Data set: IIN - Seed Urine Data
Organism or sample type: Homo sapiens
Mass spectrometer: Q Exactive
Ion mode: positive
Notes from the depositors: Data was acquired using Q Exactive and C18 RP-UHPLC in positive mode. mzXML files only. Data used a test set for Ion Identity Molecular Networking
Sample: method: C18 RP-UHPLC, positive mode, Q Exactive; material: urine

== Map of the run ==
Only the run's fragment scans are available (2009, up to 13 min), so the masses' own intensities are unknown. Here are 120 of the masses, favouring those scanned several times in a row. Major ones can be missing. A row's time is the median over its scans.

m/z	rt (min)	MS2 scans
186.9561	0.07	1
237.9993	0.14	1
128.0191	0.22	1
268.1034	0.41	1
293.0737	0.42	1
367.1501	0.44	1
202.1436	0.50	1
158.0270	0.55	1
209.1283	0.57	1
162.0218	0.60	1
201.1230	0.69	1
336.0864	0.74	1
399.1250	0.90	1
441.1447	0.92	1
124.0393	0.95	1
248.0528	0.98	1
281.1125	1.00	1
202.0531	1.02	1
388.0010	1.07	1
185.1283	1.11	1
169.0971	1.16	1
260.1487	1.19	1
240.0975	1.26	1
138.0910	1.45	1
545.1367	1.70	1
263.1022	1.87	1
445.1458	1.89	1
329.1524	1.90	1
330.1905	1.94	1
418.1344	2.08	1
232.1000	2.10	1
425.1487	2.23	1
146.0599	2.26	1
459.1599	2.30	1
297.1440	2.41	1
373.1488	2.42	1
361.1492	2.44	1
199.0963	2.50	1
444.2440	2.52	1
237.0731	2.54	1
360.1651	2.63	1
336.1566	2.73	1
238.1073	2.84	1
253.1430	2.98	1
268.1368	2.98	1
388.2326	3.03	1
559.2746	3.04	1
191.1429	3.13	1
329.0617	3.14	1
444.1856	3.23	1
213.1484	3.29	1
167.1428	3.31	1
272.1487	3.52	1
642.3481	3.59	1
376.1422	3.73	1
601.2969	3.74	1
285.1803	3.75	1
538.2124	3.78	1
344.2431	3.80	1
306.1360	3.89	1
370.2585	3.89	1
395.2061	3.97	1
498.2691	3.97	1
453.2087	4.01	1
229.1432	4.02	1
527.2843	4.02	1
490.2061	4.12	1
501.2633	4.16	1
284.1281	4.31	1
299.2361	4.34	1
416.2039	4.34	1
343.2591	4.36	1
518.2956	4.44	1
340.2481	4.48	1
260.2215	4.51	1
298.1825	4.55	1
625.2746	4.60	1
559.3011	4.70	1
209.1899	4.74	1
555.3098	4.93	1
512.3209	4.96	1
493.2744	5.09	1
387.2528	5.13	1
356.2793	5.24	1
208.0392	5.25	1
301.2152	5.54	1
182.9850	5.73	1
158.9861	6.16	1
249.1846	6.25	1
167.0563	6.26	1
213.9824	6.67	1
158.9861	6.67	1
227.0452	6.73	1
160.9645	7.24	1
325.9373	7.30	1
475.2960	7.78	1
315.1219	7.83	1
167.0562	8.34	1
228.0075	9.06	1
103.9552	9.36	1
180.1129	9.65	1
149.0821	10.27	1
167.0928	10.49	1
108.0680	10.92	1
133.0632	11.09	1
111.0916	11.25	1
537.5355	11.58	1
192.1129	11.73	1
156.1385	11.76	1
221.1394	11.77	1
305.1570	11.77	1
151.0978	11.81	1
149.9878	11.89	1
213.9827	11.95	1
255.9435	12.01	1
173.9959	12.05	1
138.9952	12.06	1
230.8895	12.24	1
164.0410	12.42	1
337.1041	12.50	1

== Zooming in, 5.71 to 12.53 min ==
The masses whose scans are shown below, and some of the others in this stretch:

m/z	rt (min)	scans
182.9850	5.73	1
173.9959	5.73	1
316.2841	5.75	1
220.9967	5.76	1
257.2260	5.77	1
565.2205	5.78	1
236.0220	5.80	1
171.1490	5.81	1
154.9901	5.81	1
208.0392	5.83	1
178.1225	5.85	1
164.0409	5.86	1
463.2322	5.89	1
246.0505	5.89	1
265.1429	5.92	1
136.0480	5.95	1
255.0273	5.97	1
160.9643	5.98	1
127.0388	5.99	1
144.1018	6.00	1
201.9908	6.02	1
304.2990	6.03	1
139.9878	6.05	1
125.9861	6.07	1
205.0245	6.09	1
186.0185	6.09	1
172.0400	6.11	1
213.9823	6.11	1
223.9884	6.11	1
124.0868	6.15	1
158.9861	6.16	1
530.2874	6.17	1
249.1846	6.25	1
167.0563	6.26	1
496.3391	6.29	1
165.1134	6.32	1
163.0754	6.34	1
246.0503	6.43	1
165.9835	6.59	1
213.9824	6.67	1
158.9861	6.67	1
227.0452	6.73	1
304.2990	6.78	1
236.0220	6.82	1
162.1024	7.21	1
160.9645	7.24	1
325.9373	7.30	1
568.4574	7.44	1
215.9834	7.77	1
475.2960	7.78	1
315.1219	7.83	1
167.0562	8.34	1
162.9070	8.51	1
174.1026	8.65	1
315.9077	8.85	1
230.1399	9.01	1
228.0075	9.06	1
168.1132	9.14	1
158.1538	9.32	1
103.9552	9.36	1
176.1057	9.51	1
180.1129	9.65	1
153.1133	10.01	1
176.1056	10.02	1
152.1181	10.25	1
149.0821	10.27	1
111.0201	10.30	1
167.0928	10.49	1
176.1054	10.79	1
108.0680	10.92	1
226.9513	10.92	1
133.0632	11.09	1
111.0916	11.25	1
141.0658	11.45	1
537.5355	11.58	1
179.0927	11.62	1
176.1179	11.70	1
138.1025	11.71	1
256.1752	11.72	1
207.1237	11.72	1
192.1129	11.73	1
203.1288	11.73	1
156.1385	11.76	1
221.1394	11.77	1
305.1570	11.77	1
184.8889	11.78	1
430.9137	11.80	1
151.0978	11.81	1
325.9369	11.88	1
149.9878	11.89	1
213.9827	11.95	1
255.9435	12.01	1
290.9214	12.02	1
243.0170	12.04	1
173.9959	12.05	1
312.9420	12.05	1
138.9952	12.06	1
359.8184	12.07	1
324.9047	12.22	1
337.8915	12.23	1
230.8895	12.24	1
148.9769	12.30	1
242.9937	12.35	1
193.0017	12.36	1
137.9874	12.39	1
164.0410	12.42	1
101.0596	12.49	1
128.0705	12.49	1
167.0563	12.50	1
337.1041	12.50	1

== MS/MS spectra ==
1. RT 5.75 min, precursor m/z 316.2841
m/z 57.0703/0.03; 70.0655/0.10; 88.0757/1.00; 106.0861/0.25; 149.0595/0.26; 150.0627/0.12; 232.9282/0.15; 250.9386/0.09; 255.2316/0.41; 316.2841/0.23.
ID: [M+H]+ of C18H37NO3; a weak lead is N,N-bis(2-hydroxyethyl)tetradecanamide, CCCCCCCCCCCCCC(=O)N(CCO)CCO or something close to it. Likely class: Fatty Acyls.
Peaks:
  m/z 316.2841 precursor
  m/z 255.2316 C16H31O2+ loss of C2H7NO
  m/z 106.0861 C4H12NO2+
  m/z 88.0757 C4H10NO+
  m/z 70.0655 C4H8N+

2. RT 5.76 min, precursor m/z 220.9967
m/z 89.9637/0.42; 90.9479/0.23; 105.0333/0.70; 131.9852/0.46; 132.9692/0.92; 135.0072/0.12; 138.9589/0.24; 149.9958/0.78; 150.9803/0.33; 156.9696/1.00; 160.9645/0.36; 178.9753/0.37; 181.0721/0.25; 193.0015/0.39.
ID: Losses from the precursor: CO to 193.0015.

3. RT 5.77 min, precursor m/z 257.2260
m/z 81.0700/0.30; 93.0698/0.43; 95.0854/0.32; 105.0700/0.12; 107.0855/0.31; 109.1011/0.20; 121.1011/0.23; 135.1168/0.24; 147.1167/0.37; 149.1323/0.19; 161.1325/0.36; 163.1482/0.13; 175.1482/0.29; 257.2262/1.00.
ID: The ion is C19H29+. Likely class: Steroids and steroid derivatives.
Peaks:
  m/z 257.2262 precursor
  m/z 175.1482 C13H19+ loss of C6H10
  m/z 163.1482 C12H19+ loss of C7H10
  m/z 161.1325 C12H17+ loss of C7H12
  m/z 149.1323 C11H17+
  m/z 147.1167 C11H15+
  m/z 135.1168 C10H15+
  m/z 121.1011 C9H13+
  m/z 109.1011 C8H13+
  m/z 107.0855 C8H11+
  m/z 105.0700 C8H9+
  m/z 95.0854 C7H11+
  m/z 93.0698 C7H9+
  m/z 81.0700 C6H9+
Ranked candidates:
  Androstane-3,17-diol, CC12CCC3C(CCC4CC(O)CCC43C)C1CCC2O as [M+H-2H2O]+: 8%
  CC12CCCC1C1CC=C3CC(O)CCC3(C)C1CC2 as [M+H-H2O]+: 8%
  CC12CCCC=C1CCC1C2CCC2(C)C(O)CCC12 as [M+H-H2O]+: 8%
  not listed: 76%

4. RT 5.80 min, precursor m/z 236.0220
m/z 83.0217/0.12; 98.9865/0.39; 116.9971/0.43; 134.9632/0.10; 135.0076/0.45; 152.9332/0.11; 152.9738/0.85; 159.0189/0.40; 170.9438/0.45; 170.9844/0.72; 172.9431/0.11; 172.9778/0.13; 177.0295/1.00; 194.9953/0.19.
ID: Likely calcium adduct ion: CaC7H8N4O3+.

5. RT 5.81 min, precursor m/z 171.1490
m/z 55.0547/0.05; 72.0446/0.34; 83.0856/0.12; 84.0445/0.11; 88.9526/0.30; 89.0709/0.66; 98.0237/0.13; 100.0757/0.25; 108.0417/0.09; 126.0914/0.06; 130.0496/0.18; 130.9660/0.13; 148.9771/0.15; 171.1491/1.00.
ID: [M+H]+ of C9H18N2O; a weak lead is 3-Cyclohexyl-1,1-dimethylurea, CN(C)C(=O)NC1CCCCC1 or something close to it.
Peaks:
  m/z 171.1491 precursor
  m/z 126.0914 C7H12NO+ loss of C2H7N
  m/z 100.0757 C5H10NO+ loss of C4H9N
  m/z 89.0709 C3H9N2O+ loss of C6H10
  m/z 84.0445 C4H6NO+ loss of C5H13N
  m/z 83.0856 C6H11+ loss of C3H8N2O
  m/z 72.0446 C3H6NO+ loss of C6H13N
  m/z 55.0547 C4H7+
Ranked candidates for C9H18N2O [M+H]+:
  3-Cyclohexyl-1,1-dimethylurea, CN(C)C(=O)NC1CCCCC1: 42%
  not listed: 58%

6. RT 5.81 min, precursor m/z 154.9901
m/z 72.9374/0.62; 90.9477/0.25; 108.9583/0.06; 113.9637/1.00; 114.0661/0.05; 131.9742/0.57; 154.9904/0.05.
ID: Reads as inorganic or metal-containing ion.

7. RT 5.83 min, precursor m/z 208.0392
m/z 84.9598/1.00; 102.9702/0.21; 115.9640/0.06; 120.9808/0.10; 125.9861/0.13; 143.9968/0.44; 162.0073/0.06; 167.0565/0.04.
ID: Likely calcium adduct ion: CaC7H10N3O2+.

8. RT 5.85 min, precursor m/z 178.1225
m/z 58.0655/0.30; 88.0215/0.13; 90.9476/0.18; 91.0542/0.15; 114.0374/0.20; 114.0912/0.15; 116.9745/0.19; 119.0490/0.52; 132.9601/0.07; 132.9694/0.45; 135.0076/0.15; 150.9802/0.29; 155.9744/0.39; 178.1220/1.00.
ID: C11H16NO+; most likely C11H15NO as [M+H]+. No structure assigned.

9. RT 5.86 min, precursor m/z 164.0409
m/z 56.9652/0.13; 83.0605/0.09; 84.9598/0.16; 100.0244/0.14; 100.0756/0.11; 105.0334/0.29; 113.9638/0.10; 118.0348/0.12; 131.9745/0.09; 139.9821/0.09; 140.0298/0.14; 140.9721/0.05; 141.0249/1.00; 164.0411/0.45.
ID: Losses from the precursor: CH2O2 to 118.0348, CH2O2 + H2O to 100.0244.

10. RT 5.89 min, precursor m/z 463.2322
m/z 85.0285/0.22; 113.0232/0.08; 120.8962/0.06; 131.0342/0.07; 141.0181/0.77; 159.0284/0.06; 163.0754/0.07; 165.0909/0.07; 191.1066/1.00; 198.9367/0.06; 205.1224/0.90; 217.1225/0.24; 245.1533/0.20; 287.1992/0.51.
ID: The ion is C25H35O8+.
Peaks:
  m/z 287.1992 C19H27O2+
  m/z 245.1533 C16H21O2+
  m/z 217.1225 C14H17O2+
  m/z 205.1224 C13H17O2+
  m/z 191.1066 C12H15O2+
  m/z 165.0909 C10H13O2+
  m/z 163.0754 C10H11O2+
  m/z 159.0284 C6H7O5+
  m/z 141.0181 C6H5O4+
  m/z 131.0342 C5H7O4+
  m/z 113.0232 C5H5O3+
  m/z 85.0285 C4H5O2+

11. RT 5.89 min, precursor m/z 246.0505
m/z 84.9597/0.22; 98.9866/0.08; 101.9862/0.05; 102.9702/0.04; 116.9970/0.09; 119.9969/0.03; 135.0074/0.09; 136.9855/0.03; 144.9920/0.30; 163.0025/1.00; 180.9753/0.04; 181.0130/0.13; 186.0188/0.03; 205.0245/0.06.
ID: Tentative formulas, best first: C11H8N3O4+, score 0.14.

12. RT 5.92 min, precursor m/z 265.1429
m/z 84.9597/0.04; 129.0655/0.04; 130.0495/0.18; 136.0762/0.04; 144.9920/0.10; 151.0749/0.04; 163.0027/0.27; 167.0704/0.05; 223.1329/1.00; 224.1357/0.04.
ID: Ion formula probably C15H21O4+. The call may need more than this one scan.
Peaks:
  m/z 223.1329 C13H19O3+ loss of C2H2O
  m/z 167.0704 C9H11O3+ loss of C6H10O
  m/z 151.0749 C9H11O2+

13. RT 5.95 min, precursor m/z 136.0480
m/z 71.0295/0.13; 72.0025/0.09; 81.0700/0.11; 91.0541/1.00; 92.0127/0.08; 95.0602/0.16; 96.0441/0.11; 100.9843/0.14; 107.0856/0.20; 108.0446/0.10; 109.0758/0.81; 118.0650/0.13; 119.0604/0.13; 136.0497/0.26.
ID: Low-mass fragments fit 81.0700 C6H9+.

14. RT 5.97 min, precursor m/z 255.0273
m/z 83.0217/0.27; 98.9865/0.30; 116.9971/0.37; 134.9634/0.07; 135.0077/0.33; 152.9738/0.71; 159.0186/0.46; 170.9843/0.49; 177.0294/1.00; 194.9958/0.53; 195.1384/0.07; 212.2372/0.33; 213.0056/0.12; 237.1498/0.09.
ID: Tentative formulas, best first: C9H8ClN4O3+, score 0.09.

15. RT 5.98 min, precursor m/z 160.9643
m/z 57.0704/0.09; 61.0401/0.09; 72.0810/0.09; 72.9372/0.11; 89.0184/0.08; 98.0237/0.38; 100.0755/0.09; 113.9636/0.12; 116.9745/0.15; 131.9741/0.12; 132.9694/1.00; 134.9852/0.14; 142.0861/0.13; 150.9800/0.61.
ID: Losses from the precursor: CO to 132.9694, CO2 to 116.9745.

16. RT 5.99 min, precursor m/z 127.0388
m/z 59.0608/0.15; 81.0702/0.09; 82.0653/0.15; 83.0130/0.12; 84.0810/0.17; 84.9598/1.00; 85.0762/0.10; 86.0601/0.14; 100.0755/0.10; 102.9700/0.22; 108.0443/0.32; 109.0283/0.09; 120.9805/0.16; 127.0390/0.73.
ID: Low-mass fragments fit 109.0283 C6H5O2+, 83.0130 C4H3O2+.

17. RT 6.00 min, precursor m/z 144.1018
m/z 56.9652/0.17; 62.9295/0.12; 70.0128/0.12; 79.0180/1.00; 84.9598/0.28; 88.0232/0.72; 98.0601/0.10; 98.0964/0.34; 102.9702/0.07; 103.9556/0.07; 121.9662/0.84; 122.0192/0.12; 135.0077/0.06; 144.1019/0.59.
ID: The ion is C7H14NO2+. Much of the strong signal is not assigned to this ion.

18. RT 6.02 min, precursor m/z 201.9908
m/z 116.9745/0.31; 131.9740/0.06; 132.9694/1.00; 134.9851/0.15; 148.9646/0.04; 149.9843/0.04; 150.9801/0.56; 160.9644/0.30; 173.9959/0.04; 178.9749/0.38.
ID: Reads as inorganic or metal-containing ion.

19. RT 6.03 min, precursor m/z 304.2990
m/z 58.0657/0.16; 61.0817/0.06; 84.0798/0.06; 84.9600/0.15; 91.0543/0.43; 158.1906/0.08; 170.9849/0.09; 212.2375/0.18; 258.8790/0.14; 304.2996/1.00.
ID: [M]+ of C21H38N: Benzododecinium, CCCCCCCCCCCC[N+](C)(C)Cc1ccccc1, or an isomer much like it. Likely class: Benzene and substituted derivatives.
Peaks:
  m/z 304.2996 precursor
  m/z 212.2375 C14H30N+ loss of C7H8
  m/z 158.1906 C10H24N+
  m/z 91.0543 C7H7+
  m/z 84.0798 C5H10N+
  m/z 58.0657 C3H8N+

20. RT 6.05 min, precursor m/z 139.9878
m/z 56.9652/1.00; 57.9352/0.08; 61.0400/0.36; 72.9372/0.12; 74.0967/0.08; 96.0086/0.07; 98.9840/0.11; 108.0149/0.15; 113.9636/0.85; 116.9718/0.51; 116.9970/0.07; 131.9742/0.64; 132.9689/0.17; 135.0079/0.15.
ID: Reads as inorganic or metal-containing ion. A better scan would help confirm this.

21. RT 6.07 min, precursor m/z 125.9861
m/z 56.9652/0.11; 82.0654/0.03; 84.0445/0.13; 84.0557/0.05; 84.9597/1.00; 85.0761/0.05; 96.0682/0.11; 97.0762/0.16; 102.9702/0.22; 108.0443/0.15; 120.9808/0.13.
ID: Likely calcium adduct ion: CaC3H4NO2+.

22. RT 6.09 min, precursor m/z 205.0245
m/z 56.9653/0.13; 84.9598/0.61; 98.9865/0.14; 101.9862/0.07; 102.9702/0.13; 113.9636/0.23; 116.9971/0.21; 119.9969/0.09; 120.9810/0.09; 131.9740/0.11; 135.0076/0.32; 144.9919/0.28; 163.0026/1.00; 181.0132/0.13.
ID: Reads as inorganic or metal-containing ion.

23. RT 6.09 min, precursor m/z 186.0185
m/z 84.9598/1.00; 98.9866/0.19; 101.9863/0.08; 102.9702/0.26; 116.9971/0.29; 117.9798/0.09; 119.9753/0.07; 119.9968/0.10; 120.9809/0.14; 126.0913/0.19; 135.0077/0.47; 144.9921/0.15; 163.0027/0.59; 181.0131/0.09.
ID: Reads as inorganic or metal-containing ion. A better scan would help confirm this.

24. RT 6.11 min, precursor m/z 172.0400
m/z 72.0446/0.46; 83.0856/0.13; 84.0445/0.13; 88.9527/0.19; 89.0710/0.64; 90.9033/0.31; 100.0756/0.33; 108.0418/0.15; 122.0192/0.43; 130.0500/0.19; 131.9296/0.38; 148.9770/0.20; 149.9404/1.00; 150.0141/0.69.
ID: Unassigned.

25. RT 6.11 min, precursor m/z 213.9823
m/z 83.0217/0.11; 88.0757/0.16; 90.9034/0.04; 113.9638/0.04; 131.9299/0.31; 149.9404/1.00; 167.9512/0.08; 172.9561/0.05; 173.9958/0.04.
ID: Reads as inorganic or metal-containing ion.

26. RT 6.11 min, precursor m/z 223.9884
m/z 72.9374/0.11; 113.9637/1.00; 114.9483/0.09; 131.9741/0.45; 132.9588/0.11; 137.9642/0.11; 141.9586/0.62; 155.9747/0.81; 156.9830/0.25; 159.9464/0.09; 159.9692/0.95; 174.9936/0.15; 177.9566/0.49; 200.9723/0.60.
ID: Reads as inorganic or metal-containing ion.

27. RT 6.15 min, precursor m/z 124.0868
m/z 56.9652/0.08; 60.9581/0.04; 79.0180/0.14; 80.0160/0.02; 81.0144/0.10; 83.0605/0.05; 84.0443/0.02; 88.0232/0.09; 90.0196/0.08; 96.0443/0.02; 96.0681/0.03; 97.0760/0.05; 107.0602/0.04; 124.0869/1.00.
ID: Ion formula probably C6H10N3+.

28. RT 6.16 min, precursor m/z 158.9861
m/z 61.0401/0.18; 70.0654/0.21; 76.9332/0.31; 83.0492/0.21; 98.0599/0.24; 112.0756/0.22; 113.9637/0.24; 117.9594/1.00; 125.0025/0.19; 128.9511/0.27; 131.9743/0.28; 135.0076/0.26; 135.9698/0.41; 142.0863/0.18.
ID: Reads as inorganic or metal-containing ion. A better scan would help confirm this.

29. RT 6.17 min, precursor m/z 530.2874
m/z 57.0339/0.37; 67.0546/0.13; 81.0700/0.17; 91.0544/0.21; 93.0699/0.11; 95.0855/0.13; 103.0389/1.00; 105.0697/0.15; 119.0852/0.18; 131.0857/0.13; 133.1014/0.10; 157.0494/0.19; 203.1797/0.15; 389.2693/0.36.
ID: The ion is C26H45NO8P+. Likely class: Glycerophospholipids.
Peaks:
  m/z 389.2693 C24H37O4+
  m/z 203.1797 C15H23+
  m/z 157.0494 C7H9O4+
  m/z 133.1014 C10H13+
  m/z 131.0857 C10H11+
  m/z 119.0852 C9H11+
  m/z 105.0697 C8H9+
  m/z 103.0389 C4H7O3+
  m/z 95.0855 C7H11+
  m/z 93.0699 C7H9+
  m/z 91.0544 C7H7+
  m/z 81.0700 C6H9+
  m/z 67.0546 C5H7+
  m/z 57.0339 C3H5O+

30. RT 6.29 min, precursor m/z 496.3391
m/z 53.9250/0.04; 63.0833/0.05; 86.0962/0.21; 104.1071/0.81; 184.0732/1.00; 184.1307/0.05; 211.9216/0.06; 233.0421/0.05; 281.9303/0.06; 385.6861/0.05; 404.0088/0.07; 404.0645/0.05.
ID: Fragments are those of a lysophosphatidylcholine. Mass fits LPC 16:0, C24H50NO7P, as [M+H]+. Branching and the place of the chain on the backbone are not determined.
Peaks:
  m/z 184.0732 C5H15NO4P+
  m/z 104.1071 C5H14NO+
  m/z 86.0962 C5H12N+

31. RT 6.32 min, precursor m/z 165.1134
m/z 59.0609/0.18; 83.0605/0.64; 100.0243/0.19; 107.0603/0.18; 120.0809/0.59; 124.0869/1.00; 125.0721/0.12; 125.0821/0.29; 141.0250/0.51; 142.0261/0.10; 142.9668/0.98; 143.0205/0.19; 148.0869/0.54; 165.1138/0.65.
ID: The ion is C8H13N4+.
Peaks:
  m/z 165.1138 precursor
  m/z 148.0869 C8H10N3+ loss of NH3
  m/z 125.0821 C5H9N4+ loss of C3H4
  m/z 124.0869 C6H10N3+ loss of C2H3N
  m/z 107.0603 C6H7N2+ loss of C2H6N2
  m/z 83.0605 C4H7N2+ loss of C4H6N2
  m/z 59.0609 C2H7N2+

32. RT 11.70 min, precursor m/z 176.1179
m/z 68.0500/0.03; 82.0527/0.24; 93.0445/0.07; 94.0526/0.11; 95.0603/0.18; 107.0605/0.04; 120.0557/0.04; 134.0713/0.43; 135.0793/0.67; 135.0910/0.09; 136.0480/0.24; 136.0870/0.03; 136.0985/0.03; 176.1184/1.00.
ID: Ion formula probably C10H14N3+.
Peaks:
  m/z 176.1184 precursor
  m/z 136.0870 C7H10N3+ loss of C3H4
  m/z 135.0910 C8H11N2+ loss of C2H3N
  m/z 135.0793 C7H9N3+•
  m/z 134.0713 C7H8N3+ loss of C3H6
  m/z 120.0557 C6H6N3+ loss of C4H8
  m/z 107.0605 C6H7N2+ loss of C4H7N
  m/z 95.0603 C5H7N2+ loss of C5H7N
  m/z 94.0526 C5H6N2+•
  m/z 93.0445 C5H5N2+ loss of C5H9N
  m/z 68.0500 C4H6N+

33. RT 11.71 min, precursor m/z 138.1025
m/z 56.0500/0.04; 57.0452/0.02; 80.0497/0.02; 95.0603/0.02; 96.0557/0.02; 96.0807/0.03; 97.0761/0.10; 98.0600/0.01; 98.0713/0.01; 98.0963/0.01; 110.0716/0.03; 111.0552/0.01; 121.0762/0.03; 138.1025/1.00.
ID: The ion is C7H12N3+.
Peaks:
  m/z 138.1025 precursor
  m/z 121.0762 C7H9N2+ loss of NH3
  m/z 110.0716 C5H8N3+ loss of C2H4
  m/z 98.0963 C6H12N+ loss of CN2
  m/z 98.0713 C4H8N3+ loss of C3H4
  m/z 97.0761 C5H9N2+ loss of C2H3N
  m/z 96.0807 C6H10N+ loss of CH2N2
  m/z 96.0557 C4H6N3+ loss of C3H6
  m/z 95.0603 C5H7N2+ loss of C2H5N
  m/z 80.0497 C5H6N+ loss of C2H6N2
  m/z 57.0452 C2H5N2+ loss of C5H7N
  m/z 56.0500 C3H6N+ loss of C4H6N2

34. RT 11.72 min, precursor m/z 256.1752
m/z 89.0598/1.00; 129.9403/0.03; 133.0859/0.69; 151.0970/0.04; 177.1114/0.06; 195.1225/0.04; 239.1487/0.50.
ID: C10H22O6, seen as [M+NH4]+; assigned to pentaethylene glycol, OCCOCCOCCOCCOCCO. Likely class: Organooxygen compounds.
Peaks:
  m/z 239.1487 C10H23O6+ loss of NH3
  m/z 177.1114 C8H17O4+
  m/z 133.0859 C6H13O3+
  m/z 89.0598 C4H9O2+
Ranked candidates for C10H22O6 [M+NH4]+:
  pentaethylene glycol, OCCOCCOCCOCCOCCO: 91%
  not listed: 9%

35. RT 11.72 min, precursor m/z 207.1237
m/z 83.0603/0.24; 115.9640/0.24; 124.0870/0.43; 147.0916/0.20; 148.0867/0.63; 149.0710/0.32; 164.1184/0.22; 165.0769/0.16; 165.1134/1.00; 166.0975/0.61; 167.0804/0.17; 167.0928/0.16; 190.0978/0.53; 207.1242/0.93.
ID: The ion is C10H15N4O+.
Peaks:
  m/z 207.1242 precursor
  m/z 190.0978 C10H12N3O+ loss of NH3
  m/z 167.0928 C7H11N4O+ loss of C3H4
  m/z 166.0975 C8H12N3O+ loss of C2H3N
  m/z 165.1134 C8H13N4+ loss of C2H2O
  m/z 165.0769 C7H9N4O+ loss of C3H6
  m/z 164.1184 C9H14N3+ loss of HNCO
  m/z 149.0710 C8H9N2O+ loss of C2H6N2
  m/z 148.0867 C8H10N3+ loss of C2H5NO
  m/z 147.0916 C9H11N2+ loss of CH4N2O
  m/z 124.0870 C6H10N3+ loss of C4H5NO
  m/z 83.0603 C4H7N2+

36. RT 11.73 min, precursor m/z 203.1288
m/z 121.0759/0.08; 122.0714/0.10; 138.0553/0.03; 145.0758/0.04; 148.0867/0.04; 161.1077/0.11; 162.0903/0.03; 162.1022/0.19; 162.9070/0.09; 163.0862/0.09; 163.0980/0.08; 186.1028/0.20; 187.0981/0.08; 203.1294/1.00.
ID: The ion is C11H15N4+.
Peaks:
  m/z 203.1294 precursor
  m/z 187.0981 C10H11N4+ loss of CH4
  m/z 186.1028 C11H12N3+ loss of NH3
  m/z 163.0980 C8H11N4+ loss of C3H4
  m/z 162.1022 C9H12N3+ loss of C2H3N
  m/z 162.0903 C8H10N4+•
  m/z 161.1077 C10H13N2+ loss of CH2N2
  m/z 148.0867 C8H10N3+ loss of C3H5N
  m/z 145.0758 C9H9N2+ loss of C2H6N2
  m/z 122.0714 C6H8N3+ loss of C5H7N
  m/z 121.0759 C7H9N2+ loss of C4H6N2

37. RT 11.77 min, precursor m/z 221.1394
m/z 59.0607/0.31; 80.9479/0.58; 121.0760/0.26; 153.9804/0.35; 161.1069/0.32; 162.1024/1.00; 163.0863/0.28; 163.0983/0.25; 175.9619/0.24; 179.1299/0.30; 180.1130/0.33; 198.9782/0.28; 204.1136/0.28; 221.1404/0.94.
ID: The ion is C11H17N4O+. This ion alone may not settle the call.
Peaks:
  m/z 221.1404 precursor
  m/z 204.1136 C11H14N3O+ loss of NH3
  m/z 180.1130 C9H14N3O+ loss of C2H3N
  m/z 179.1299 C9H15N4+ loss of C2H2O
  m/z 163.0983 C8H11N4+ loss of C3H6O
  m/z 163.0863 C9H11N2O+ loss of C2H6N2
  m/z 162.1024 C9H12N3+ loss of C2H5NO
  m/z 161.1069 C10H13N2+ loss of CH4N2O
  m/z 121.0760 C7H9N2+
  m/z 59.0607 C2H7N2+

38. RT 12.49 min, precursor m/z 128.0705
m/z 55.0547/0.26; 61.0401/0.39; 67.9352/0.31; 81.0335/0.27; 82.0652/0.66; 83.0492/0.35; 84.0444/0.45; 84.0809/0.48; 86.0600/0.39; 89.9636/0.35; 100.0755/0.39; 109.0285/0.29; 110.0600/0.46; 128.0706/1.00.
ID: The ion is C6H10NO2+.
Peaks:
  m/z 128.0706 precursor
  m/z 110.0600 C6H8NO+ loss of H2O
  m/z 100.0755 C5H10NO+ loss of CO
  m/z 86.0600 C4H8NO+ loss of C2H2O
  m/z 84.0809 C5H10N+ loss of CO2
  m/z 84.0444 C4H6NO+ loss of C2H4O
  m/z 83.0492 C5H7O+ loss of CH3NO
  m/z 82.0652 C5H8N+ loss of CH2O2
  m/z 81.0335 C5H5O+ loss of CH5NO
  m/z 55.0547 C4H7+ loss of C2H3NO2

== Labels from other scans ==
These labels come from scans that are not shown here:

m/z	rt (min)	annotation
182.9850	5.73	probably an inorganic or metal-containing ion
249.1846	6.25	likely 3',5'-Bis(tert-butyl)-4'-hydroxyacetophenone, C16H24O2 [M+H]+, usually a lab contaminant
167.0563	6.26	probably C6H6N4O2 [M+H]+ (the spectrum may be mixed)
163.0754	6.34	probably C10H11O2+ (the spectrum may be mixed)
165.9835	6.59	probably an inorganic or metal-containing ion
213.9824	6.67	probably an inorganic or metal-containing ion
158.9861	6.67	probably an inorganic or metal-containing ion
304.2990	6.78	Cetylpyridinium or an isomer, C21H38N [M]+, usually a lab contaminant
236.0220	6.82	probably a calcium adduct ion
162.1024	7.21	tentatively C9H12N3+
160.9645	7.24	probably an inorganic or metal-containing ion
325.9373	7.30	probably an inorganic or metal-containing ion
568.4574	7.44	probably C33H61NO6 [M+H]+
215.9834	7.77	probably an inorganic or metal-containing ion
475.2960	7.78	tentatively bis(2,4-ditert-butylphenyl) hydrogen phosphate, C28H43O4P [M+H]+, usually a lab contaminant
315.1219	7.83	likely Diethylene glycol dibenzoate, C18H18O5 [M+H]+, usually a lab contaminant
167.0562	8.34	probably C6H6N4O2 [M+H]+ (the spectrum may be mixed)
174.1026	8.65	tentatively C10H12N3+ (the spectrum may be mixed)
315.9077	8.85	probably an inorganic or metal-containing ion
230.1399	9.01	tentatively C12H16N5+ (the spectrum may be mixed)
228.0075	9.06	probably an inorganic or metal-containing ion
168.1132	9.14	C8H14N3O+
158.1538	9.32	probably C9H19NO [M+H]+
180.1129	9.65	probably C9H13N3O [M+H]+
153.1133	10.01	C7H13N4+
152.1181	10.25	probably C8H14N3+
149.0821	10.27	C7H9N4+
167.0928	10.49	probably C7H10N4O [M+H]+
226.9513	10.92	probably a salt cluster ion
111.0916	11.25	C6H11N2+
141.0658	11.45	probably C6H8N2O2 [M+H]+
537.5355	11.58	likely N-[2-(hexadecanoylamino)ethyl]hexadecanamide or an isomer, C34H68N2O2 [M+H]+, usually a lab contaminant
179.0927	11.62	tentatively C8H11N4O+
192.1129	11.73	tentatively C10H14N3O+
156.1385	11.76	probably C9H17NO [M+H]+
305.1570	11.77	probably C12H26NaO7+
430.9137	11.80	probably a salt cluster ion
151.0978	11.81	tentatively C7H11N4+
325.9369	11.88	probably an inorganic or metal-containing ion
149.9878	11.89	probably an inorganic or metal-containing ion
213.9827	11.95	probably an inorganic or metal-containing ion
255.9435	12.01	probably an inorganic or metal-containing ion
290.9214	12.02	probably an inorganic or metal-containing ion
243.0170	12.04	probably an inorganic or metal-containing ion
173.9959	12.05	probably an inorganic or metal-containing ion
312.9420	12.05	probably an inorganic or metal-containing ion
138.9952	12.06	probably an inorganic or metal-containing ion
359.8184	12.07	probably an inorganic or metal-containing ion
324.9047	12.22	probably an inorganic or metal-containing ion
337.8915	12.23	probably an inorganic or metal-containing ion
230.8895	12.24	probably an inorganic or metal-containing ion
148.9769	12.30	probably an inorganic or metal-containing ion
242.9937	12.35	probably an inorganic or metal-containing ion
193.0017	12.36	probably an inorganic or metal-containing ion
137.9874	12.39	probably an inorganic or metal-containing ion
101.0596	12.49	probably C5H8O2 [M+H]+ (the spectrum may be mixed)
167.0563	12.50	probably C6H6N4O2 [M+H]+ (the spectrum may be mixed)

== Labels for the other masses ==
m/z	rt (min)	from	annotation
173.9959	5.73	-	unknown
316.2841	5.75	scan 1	tentatively N,N-bis(2-hydroxyethyl)tetradecanamide or an isomer, C18H37NO3 [M+H]+, usually a lab contaminant
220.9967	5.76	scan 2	unknown
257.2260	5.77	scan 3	C19H29+
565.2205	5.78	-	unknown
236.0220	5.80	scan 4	probably a calcium adduct ion
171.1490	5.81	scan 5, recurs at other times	tentatively 3-Cyclohexyl-1,1-dimethylurea or an isomer, C9H18N2O [M+H]+ (perhaps background, or a peak's tail)
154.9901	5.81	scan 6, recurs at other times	probably an inorganic or metal-containing ion (perhaps background, or a peak's tail)
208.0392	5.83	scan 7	probably a calcium adduct ion
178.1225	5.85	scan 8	probably C11H15NO [M+H]+
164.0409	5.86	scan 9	unknown
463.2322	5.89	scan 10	C25H35O8+
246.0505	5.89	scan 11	unknown
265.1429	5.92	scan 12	tentatively C15H21O4+
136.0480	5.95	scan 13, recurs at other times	unknown (perhaps background, or a peak's tail)
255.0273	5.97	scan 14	unknown
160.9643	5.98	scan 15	unknown
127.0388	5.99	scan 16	unknown
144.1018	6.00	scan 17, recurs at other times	probably C7H14NO2+ (the spectrum may be mixed) (perhaps background, or a peak's tail)
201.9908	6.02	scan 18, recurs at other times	probably an inorganic or metal-containing ion (perhaps background, or a peak's tail)
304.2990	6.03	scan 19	Benzododecinium or an isomer, C21H38N [M]+, usually a lab contaminant
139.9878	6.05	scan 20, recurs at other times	probably an inorganic or metal-containing ion (perhaps background, or a peak's tail)
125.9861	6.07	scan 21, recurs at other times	probably a calcium adduct ion (perhaps background, or a peak's tail)
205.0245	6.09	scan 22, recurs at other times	probably an inorganic or metal-containing ion (perhaps background, or a peak's tail)
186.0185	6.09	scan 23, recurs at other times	probably an inorganic or metal-containing ion (perhaps background, or a peak's tail)
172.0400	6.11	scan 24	unknown
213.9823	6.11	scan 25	probably an inorganic or metal-containing ion
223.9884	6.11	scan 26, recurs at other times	probably an inorganic or metal-containing ion (perhaps background, or a peak's tail)
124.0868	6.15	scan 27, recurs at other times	tentatively C6H10N3+ (perhaps background, or a peak's tail)
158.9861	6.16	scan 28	probably an inorganic or metal-containing ion
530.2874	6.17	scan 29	C26H45NO8P+
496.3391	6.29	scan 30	LPC 16:0, C24H50NO7P [M+H]+
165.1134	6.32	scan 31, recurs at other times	C8H13N4+ (perhaps background, or a peak's tail)
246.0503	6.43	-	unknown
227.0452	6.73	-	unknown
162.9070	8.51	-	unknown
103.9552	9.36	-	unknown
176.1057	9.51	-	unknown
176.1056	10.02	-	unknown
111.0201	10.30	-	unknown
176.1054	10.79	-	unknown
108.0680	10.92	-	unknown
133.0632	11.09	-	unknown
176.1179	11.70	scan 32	tentatively C10H14N3+
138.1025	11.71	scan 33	C7H12N3+
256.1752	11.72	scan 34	pentaethylene glycol, C10H22O6 [M+NH4]+, usually a lab contaminant
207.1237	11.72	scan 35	C10H15N4O+
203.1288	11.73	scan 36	C11H15N4+
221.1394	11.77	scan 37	probably C11H17N4O+
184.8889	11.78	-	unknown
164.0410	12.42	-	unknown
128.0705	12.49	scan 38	C6H10NO2+
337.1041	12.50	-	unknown